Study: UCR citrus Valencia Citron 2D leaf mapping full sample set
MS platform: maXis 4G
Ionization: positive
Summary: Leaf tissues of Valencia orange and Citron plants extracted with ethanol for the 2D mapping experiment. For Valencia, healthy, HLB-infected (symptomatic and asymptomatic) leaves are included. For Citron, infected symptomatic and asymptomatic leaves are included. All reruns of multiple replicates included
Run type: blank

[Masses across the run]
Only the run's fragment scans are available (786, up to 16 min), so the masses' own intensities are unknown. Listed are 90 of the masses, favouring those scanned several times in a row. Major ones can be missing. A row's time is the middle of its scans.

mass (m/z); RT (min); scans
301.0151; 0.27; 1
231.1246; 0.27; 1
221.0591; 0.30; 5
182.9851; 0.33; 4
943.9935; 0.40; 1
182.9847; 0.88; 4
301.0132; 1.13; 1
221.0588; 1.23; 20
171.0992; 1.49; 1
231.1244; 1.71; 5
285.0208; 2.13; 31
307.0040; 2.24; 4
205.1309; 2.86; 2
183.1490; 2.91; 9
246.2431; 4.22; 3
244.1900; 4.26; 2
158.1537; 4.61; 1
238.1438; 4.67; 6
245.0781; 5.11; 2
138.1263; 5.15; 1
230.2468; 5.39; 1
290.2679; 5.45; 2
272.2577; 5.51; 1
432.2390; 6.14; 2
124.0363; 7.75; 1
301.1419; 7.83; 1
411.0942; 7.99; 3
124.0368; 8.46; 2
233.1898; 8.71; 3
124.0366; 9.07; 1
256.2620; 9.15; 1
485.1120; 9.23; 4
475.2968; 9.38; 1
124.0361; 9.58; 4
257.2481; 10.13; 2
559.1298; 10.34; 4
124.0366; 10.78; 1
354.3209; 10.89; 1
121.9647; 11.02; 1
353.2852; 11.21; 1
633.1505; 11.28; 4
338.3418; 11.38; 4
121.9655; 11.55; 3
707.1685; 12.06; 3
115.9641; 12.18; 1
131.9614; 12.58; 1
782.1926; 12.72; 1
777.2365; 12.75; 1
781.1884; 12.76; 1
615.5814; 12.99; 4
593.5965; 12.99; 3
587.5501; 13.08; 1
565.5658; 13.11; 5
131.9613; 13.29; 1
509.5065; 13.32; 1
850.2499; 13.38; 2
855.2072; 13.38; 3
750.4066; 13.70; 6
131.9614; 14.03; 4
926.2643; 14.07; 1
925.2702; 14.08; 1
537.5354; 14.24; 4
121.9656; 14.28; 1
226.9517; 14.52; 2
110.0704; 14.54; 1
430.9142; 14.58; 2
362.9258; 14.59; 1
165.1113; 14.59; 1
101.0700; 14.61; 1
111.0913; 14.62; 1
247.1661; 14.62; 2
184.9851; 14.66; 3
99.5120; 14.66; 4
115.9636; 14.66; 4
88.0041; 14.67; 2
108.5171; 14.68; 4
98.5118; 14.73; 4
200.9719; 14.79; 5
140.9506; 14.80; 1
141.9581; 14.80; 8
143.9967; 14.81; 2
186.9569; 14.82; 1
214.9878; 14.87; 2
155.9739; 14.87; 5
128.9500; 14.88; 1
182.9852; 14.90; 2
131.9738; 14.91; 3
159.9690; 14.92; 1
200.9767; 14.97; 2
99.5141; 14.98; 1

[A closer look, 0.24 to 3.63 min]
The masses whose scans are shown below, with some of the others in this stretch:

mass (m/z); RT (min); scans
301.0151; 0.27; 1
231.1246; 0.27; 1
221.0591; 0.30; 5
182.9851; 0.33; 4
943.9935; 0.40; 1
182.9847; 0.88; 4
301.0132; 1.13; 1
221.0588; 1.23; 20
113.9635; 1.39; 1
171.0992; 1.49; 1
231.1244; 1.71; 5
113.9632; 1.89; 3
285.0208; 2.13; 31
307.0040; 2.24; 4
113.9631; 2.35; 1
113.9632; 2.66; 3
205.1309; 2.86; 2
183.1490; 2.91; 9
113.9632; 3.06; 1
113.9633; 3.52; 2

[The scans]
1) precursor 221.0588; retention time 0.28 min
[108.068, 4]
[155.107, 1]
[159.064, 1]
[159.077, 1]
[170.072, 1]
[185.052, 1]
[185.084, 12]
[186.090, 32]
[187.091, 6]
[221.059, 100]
C10H10ClN4+; most likely C10H9ClN4 as [M+H]+. No structure assigned. A better scan would help confirm this.

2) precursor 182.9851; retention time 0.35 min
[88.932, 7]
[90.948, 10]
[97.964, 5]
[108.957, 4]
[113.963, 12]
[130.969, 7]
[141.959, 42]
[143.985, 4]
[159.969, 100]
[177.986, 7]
Likely inorganic or metal-containing ion.

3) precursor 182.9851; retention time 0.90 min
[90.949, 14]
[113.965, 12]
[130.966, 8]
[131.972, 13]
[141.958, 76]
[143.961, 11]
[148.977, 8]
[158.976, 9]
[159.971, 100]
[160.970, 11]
Likely inorganic or metal-containing ion.

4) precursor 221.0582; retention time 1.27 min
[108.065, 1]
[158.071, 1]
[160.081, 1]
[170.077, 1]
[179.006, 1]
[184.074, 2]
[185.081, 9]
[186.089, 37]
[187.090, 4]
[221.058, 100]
C10H10ClN4+; most likely C10H9ClN4 as [M+H]+. No structure assigned. A better scan would help confirm this.
Assigned peaks:
m/z 185.081 C10H9N4+
m/z 221.058 C10H10ClN4+ precursor

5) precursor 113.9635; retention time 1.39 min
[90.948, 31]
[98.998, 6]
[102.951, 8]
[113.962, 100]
Likely inorganic or metal-containing ion. A better scan would help confirm this.

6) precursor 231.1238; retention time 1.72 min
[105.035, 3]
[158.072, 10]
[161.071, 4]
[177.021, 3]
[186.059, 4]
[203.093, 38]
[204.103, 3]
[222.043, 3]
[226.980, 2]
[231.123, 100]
Ion formula probably C12H15N4O+.
Assigned peaks:
m/z 158.072 C9H8N3+
m/z 161.071 C9H9N2O+
m/z 203.093 C10H11N4O+
m/z 231.123 C12H15N4O+ precursor

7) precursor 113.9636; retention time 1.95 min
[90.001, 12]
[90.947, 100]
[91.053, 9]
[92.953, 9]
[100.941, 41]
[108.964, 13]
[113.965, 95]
Likely inorganic or metal-containing ion.

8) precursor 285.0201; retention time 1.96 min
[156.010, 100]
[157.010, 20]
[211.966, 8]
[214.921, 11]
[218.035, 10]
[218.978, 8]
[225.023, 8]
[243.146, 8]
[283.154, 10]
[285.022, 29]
Tentatively Sulfaclozine, Nc1ccc(S(=O)(=O)Nc2cncc(Cl)n2)cc1 (C10H9ClN4O2S, [M+H]+).
Assigned peaks:
m/z 156.010 C6H6NO2S+
m/z 211.966 C7H3ClN3OS+
m/z 285.022 C10H10ClN4O2S+ precursor
Ranked candidates for C10H9ClN4O2S [M+H]+:
57% Sulfaclozine, Nc1ccc(S(=O)(=O)Nc2cncc(Cl)n2)cc1
29% Sulfachloropyridazine, Nc1ccc(S(=O)(=O)Nc2ccc(Cl)nn2)cc1
14% other

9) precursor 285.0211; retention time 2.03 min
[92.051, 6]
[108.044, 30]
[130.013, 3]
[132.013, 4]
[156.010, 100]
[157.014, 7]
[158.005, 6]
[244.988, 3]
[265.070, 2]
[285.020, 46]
Likely Sulfachloropyridazine, Nc1ccc(S(=O)(=O)Nc2ccc(Cl)nn2)cc1 (C10H9ClN4O2S, [M+H]+).
Assigned peaks:
m/z 108.044 C6H6NO+
m/z 156.010 C6H6NO2S+ from *S(=O)(=O)c1ccc(N)cc1
m/z 285.020 C10H10ClN4O2S+ precursor
Ranked candidates for C10H9ClN4O2S [M+H]+:
90% Sulfachloropyridazine, Nc1ccc(S(=O)(=O)Nc2ccc(Cl)nn2)cc1
4% Sulfaclozine, Nc1ccc(S(=O)(=O)Nc2cncc(Cl)n2)cc1
6% other

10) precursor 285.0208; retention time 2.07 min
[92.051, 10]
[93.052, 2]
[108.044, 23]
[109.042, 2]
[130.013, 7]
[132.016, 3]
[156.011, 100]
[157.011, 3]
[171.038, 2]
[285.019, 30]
Likely Sulfachloropyridazine, Nc1ccc(S(=O)(=O)Nc2ccc(Cl)nn2)cc1 (C10H9ClN4O2S, [M+H]+).
Assigned peaks:
m/z 108.044 C6H6NO+
m/z 156.011 C6H6NO2S+ from *S(=O)(=O)c1ccc(N)cc1
m/z 285.019 C10H10ClN4O2S+ precursor
Ranked candidates for C10H9ClN4O2S [M+H]+:
90% Sulfachloropyridazine, Nc1ccc(S(=O)(=O)Nc2ccc(Cl)nn2)cc1
4% Sulfaclozine, Nc1ccc(S(=O)(=O)Nc2cncc(Cl)n2)cc1
6% other

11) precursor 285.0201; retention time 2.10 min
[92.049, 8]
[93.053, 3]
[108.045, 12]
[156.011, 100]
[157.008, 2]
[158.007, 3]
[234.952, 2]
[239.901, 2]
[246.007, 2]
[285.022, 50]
Likely Sulfachloropyridazine, Nc1ccc(S(=O)(=O)Nc2ccc(Cl)nn2)cc1 (C10H9ClN4O2S, [M+H]+). Class: Benzene and substituted derivatives.
Assigned peaks:
m/z 92.049 C6H6N+ from *c1ccc(N)cc1
m/z 108.045 C6H6NO+
m/z 156.011 C6H6NO2S+ from *S(=O)(=O)c1ccc(N)cc1
m/z 285.022 C10H10ClN4O2S+ precursor
Ranked candidates for C10H9ClN4O2S [M+H]+:
89% Sulfachloropyridazine, Nc1ccc(S(=O)(=O)Nc2ccc(Cl)nn2)cc1
4% Sulfaclozine, Nc1ccc(S(=O)(=O)Nc2cncc(Cl)n2)cc1
7% other

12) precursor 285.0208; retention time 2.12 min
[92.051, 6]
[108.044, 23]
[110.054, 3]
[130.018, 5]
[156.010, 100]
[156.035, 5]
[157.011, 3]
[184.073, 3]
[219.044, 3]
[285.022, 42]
Likely Sulfachloropyridazine, Nc1ccc(S(=O)(=O)Nc2ccc(Cl)nn2)cc1 (C10H9ClN4O2S, [M+H]+).
Assigned peaks:
m/z 108.044 C6H6NO+
m/z 156.010 C6H6NO2S+ from *S(=O)(=O)c1ccc(N)cc1
m/z 285.022 C10H10ClN4O2S+ precursor
Ranked candidates for C10H9ClN4O2S [M+H]+:
89% Sulfachloropyridazine, Nc1ccc(S(=O)(=O)Nc2ccc(Cl)nn2)cc1
4% Sulfaclozine, Nc1ccc(S(=O)(=O)Nc2cncc(Cl)n2)cc1
7% other

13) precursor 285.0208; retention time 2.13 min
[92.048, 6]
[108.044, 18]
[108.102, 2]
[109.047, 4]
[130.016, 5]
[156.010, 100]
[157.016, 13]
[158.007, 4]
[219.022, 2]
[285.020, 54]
Likely Sulfachloropyridazine, Nc1ccc(S(=O)(=O)Nc2ccc(Cl)nn2)cc1 (C10H9ClN4O2S, [M+H]+).
Assigned peaks:
m/z 92.048 C6H6N+ from *c1ccc(N)cc1
m/z 108.044 C6H6NO+
m/z 130.016 C4H5ClN3+ from *Nc1ccc(Cl)nn1
m/z 156.010 C6H6NO2S+ from *S(=O)(=O)c1ccc(N)cc1
m/z 285.020 C10H10ClN4O2S+ precursor
Ranked candidates for C10H9ClN4O2S [M+H]+:
89% Sulfachloropyridazine, Nc1ccc(S(=O)(=O)Nc2ccc(Cl)nn2)cc1
4% Sulfaclozine, Nc1ccc(S(=O)(=O)Nc2cncc(Cl)n2)cc1
7% other

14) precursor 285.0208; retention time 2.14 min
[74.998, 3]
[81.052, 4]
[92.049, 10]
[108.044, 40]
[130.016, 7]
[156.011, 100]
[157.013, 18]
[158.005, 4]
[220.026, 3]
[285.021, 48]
Likely Sulfachloropyridazine, Nc1ccc(S(=O)(=O)Nc2ccc(Cl)nn2)cc1 (C10H9ClN4O2S, [M+H]+).
Assigned peaks:
m/z 92.049 C6H6N+ from *c1ccc(N)cc1
m/z 108.044 C6H6NO+
m/z 130.016 C4H5ClN3+ from *Nc1ccc(Cl)nn1
m/z 156.011 C6H6NO2S+ from *S(=O)(=O)c1ccc(N)cc1
m/z 285.021 C10H10ClN4O2S+ precursor
Ranked candidates for C10H9ClN4O2S [M+H]+:
89% Sulfachloropyridazine, Nc1ccc(S(=O)(=O)Nc2ccc(Cl)nn2)cc1
4% Sulfaclozine, Nc1ccc(S(=O)(=O)Nc2cncc(Cl)n2)cc1
7% other

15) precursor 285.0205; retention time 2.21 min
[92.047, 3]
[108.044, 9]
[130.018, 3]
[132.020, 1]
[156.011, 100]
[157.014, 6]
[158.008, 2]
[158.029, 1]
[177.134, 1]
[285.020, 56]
Likely Sulfachloropyridazine, Nc1ccc(S(=O)(=O)Nc2ccc(Cl)nn2)cc1 (C10H9ClN4O2S, [M+H]+).
Assigned peaks:
m/z 108.044 C6H6NO+
m/z 156.011 C6H6NO2S+ from *S(=O)(=O)c1ccc(N)cc1
m/z 285.020 C10H10ClN4O2S+ precursor
Ranked candidates for C10H9ClN4O2S [M+H]+:
90% Sulfachloropyridazine, Nc1ccc(S(=O)(=O)Nc2ccc(Cl)nn2)cc1
4% Sulfaclozine, Nc1ccc(S(=O)(=O)Nc2cncc(Cl)n2)cc1
6% other

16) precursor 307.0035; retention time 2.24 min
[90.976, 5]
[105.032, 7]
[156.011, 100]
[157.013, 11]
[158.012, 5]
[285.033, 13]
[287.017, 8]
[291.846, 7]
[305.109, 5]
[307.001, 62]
Likely Sulfachloropyridazine, Nc1ccc(S(=O)(=O)Nc2ccc(Cl)nn2)cc1 (C10H9ClN4O2S, [M+Na]+). This ion alone may not settle the call.
Assigned peaks:
m/z 156.011 C6H6NO2S+ from *S(=O)(=O)c1ccc(N)cc1
m/z 307.001 C10H9ClN4NaO2S+ precursor

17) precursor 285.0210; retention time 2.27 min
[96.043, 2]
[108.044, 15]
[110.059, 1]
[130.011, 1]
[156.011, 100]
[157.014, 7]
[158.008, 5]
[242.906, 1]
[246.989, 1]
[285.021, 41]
Likely Sulfachloropyridazine, Nc1ccc(S(=O)(=O)Nc2ccc(Cl)nn2)cc1 (C10H9ClN4O2S, [M+H]+).
Assigned peaks:
m/z 108.044 C6H6NO+
m/z 156.011 C6H6NO2S+ from *S(=O)(=O)c1ccc(N)cc1
m/z 285.021 C10H10ClN4O2S+ precursor
Ranked candidates for C10H9ClN4O2S [M+H]+:
90% Sulfachloropyridazine, Nc1ccc(S(=O)(=O)Nc2ccc(Cl)nn2)cc1
4% Sulfaclozine, Nc1ccc(S(=O)(=O)Nc2cncc(Cl)n2)cc1
6% other

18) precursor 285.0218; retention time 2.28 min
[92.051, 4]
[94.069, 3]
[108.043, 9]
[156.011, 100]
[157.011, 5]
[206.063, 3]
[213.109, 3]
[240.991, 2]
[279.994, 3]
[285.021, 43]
Tentatively Sulfaclozine, Nc1ccc(S(=O)(=O)Nc2cncc(Cl)n2)cc1 (C10H9ClN4O2S, [M+H]+). A better scan would help confirm this.
Assigned peaks:
m/z 156.011 C6H6NO2S+
m/z 285.021 C10H10ClN4O2S+ precursor
Ranked candidates for C10H9ClN4O2S [M+H]+:
52% Sulfaclozine, Nc1ccc(S(=O)(=O)Nc2cncc(Cl)n2)cc1
33% Sulfachloropyridazine, Nc1ccc(S(=O)(=O)Nc2ccc(Cl)nn2)cc1
15% other

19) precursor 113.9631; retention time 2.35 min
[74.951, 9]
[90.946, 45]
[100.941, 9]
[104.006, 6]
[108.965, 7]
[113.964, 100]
Likely inorganic or metal-containing ion. A better scan would help confirm this.

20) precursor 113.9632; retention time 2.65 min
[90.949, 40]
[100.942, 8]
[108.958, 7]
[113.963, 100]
Likely inorganic or metal-containing ion.

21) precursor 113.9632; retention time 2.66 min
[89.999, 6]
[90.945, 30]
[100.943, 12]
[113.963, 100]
Reads as iron adduct ion (FeC2H4NO+). A better scan would help confirm this.

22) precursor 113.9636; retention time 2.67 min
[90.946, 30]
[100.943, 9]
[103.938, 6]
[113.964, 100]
Reads as iron adduct ion (FeC2H4NO+). A better scan would help confirm this.

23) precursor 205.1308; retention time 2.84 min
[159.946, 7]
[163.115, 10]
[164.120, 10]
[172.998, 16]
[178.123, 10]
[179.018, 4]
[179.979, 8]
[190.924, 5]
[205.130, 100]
Ion formula probably C10H18N2NaO+. A better scan would help confirm this.

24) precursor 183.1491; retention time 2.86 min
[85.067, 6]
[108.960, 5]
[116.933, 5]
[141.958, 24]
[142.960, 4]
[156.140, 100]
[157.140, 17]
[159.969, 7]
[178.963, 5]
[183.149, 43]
The ion is C10H19N2O+. A better scan would help confirm this. Some main peaks are unassigned, so the spectrum may be mixed.

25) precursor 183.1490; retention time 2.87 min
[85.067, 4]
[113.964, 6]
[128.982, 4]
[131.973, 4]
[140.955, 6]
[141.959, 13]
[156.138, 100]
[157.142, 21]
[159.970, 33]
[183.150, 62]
C10H19N2O+; most likely C10H18N2O as [M+H]+. No structure assigned. A better scan would help confirm this.
Assigned peaks:
m/z 156.138 C9H18NO+
m/z 183.150 C10H19N2O+ precursor

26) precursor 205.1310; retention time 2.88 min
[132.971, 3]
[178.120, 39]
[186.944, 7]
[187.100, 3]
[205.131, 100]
Appears at about the same time as scan 25, and together they fit one molecule, C10H18N2O, as [M+H]+ there and [M+Na]+ here. The ion is then C10H18N2NaO+.
Assigned peaks:
m/z 178.120 C9H17NNaO+
m/z 205.131 C10H18N2NaO+ precursor

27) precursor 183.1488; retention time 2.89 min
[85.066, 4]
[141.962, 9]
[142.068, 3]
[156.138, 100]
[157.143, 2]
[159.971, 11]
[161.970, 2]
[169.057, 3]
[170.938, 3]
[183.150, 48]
C10H19N2O+; most likely C10H18N2O as [M+H]+. No structure assigned. A better scan would help confirm this.
Assigned peaks:
m/z 156.138 C9H18NO+
m/z 183.150 C10H19N2O+ precursor

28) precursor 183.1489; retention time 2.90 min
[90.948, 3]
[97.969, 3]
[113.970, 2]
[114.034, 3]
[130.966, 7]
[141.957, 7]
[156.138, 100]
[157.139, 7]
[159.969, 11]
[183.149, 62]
C10H19N2O+; most likely C10H18N2O as [M+H]+. No structure assigned. A better scan would help confirm this.
Assigned peaks:
m/z 156.138 C9H18NO+
m/z 183.149 C10H19N2O+ precursor

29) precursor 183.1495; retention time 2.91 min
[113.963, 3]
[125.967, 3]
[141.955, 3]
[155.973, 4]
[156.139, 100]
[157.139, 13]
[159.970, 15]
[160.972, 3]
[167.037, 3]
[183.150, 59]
Precursor loses HCN to 156.139. Tentative formulas, best first: C10H19N2O+ 0.17.

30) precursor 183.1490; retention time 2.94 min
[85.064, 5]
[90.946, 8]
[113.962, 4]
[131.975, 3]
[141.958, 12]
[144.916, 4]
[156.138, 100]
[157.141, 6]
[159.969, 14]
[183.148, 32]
C10H19N2O+; most likely C10H18N2O as [M+H]+. No structure assigned.
Assigned peaks:
m/z 85.064 C5H9O+
m/z 156.138 C9H18NO+
m/z 183.148 C10H19N2O+ precursor

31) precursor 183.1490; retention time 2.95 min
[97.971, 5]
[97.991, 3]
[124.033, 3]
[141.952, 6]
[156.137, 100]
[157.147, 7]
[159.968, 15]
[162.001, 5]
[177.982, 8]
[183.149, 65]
C10H19N2O+; most likely C10H18N2O as [M+H]+. No structure assigned. A better scan would help confirm this.
Assigned peaks:
m/z 156.137 C9H18NO+
m/z 183.149 C10H19N2O+ precursor

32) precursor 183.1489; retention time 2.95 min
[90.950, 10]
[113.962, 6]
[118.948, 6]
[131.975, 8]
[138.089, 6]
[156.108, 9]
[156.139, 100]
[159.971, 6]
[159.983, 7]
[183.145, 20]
C10H19N2O+; most likely C10H18N2O as [M+H]+. No structure assigned.
Assigned peaks:
m/z 156.139 C9H18NO+

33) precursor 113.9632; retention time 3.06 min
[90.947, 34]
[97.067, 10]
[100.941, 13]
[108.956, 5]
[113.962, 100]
Likely inorganic or metal-containing ion.

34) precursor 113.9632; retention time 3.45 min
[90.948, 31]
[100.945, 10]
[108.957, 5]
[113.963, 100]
Likely inorganic or metal-containing ion.

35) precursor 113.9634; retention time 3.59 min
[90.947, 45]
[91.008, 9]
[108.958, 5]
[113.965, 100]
Likely inorganic or metal-containing ion. A better scan would help confirm this.

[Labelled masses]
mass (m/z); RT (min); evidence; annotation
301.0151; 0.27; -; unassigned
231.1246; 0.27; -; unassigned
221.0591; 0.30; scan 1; probably C10H9ClN4 [M+H]+
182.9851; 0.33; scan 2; probably an inorganic or metal-containing ion
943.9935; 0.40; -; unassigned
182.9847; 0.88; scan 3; probably an inorganic or metal-containing ion
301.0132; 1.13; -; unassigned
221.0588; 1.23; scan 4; probably C10H9ClN4 [M+H]+
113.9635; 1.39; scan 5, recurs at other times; probably an inorganic or metal-containing ion (perhaps background, or a peak's tail)
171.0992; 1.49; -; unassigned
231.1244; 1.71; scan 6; tentatively C12H15N4O+
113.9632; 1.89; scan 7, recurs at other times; probably an inorganic or metal-containing ion (perhaps background, or a peak's tail)
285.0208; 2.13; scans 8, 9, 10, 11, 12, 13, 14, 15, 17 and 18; likely Sulfachloropyridazine, C10H9ClN4O2S [M+H]+, often an added standard
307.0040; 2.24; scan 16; likely Sulfachloropyridazine, C10H9ClN4O2S [M+Na]+, often an added standard
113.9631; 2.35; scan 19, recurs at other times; probably an inorganic or metal-containing ion (perhaps background, or a peak's tail)
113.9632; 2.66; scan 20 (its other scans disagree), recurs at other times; probably an inorganic or metal-containing ion (perhaps background, or a peak's tail)
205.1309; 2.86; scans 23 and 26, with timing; probably [M+Na]+ of the molecule that gives 183.1490 (C10H18N2O)
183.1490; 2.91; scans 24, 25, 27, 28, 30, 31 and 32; probably C10H18N2O [M+H]+
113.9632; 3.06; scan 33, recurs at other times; probably an inorganic or metal-containing ion (perhaps background, or a peak's tail)
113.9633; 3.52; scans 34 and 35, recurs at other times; probably an inorganic or metal-containing ion (perhaps background, or a peak's tail)

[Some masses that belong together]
- At 2.91 min, 2 masses probably come from one molecule, C10H18N2O: 183.1490 [M+H]+ and 205.1309 [M+Na]+.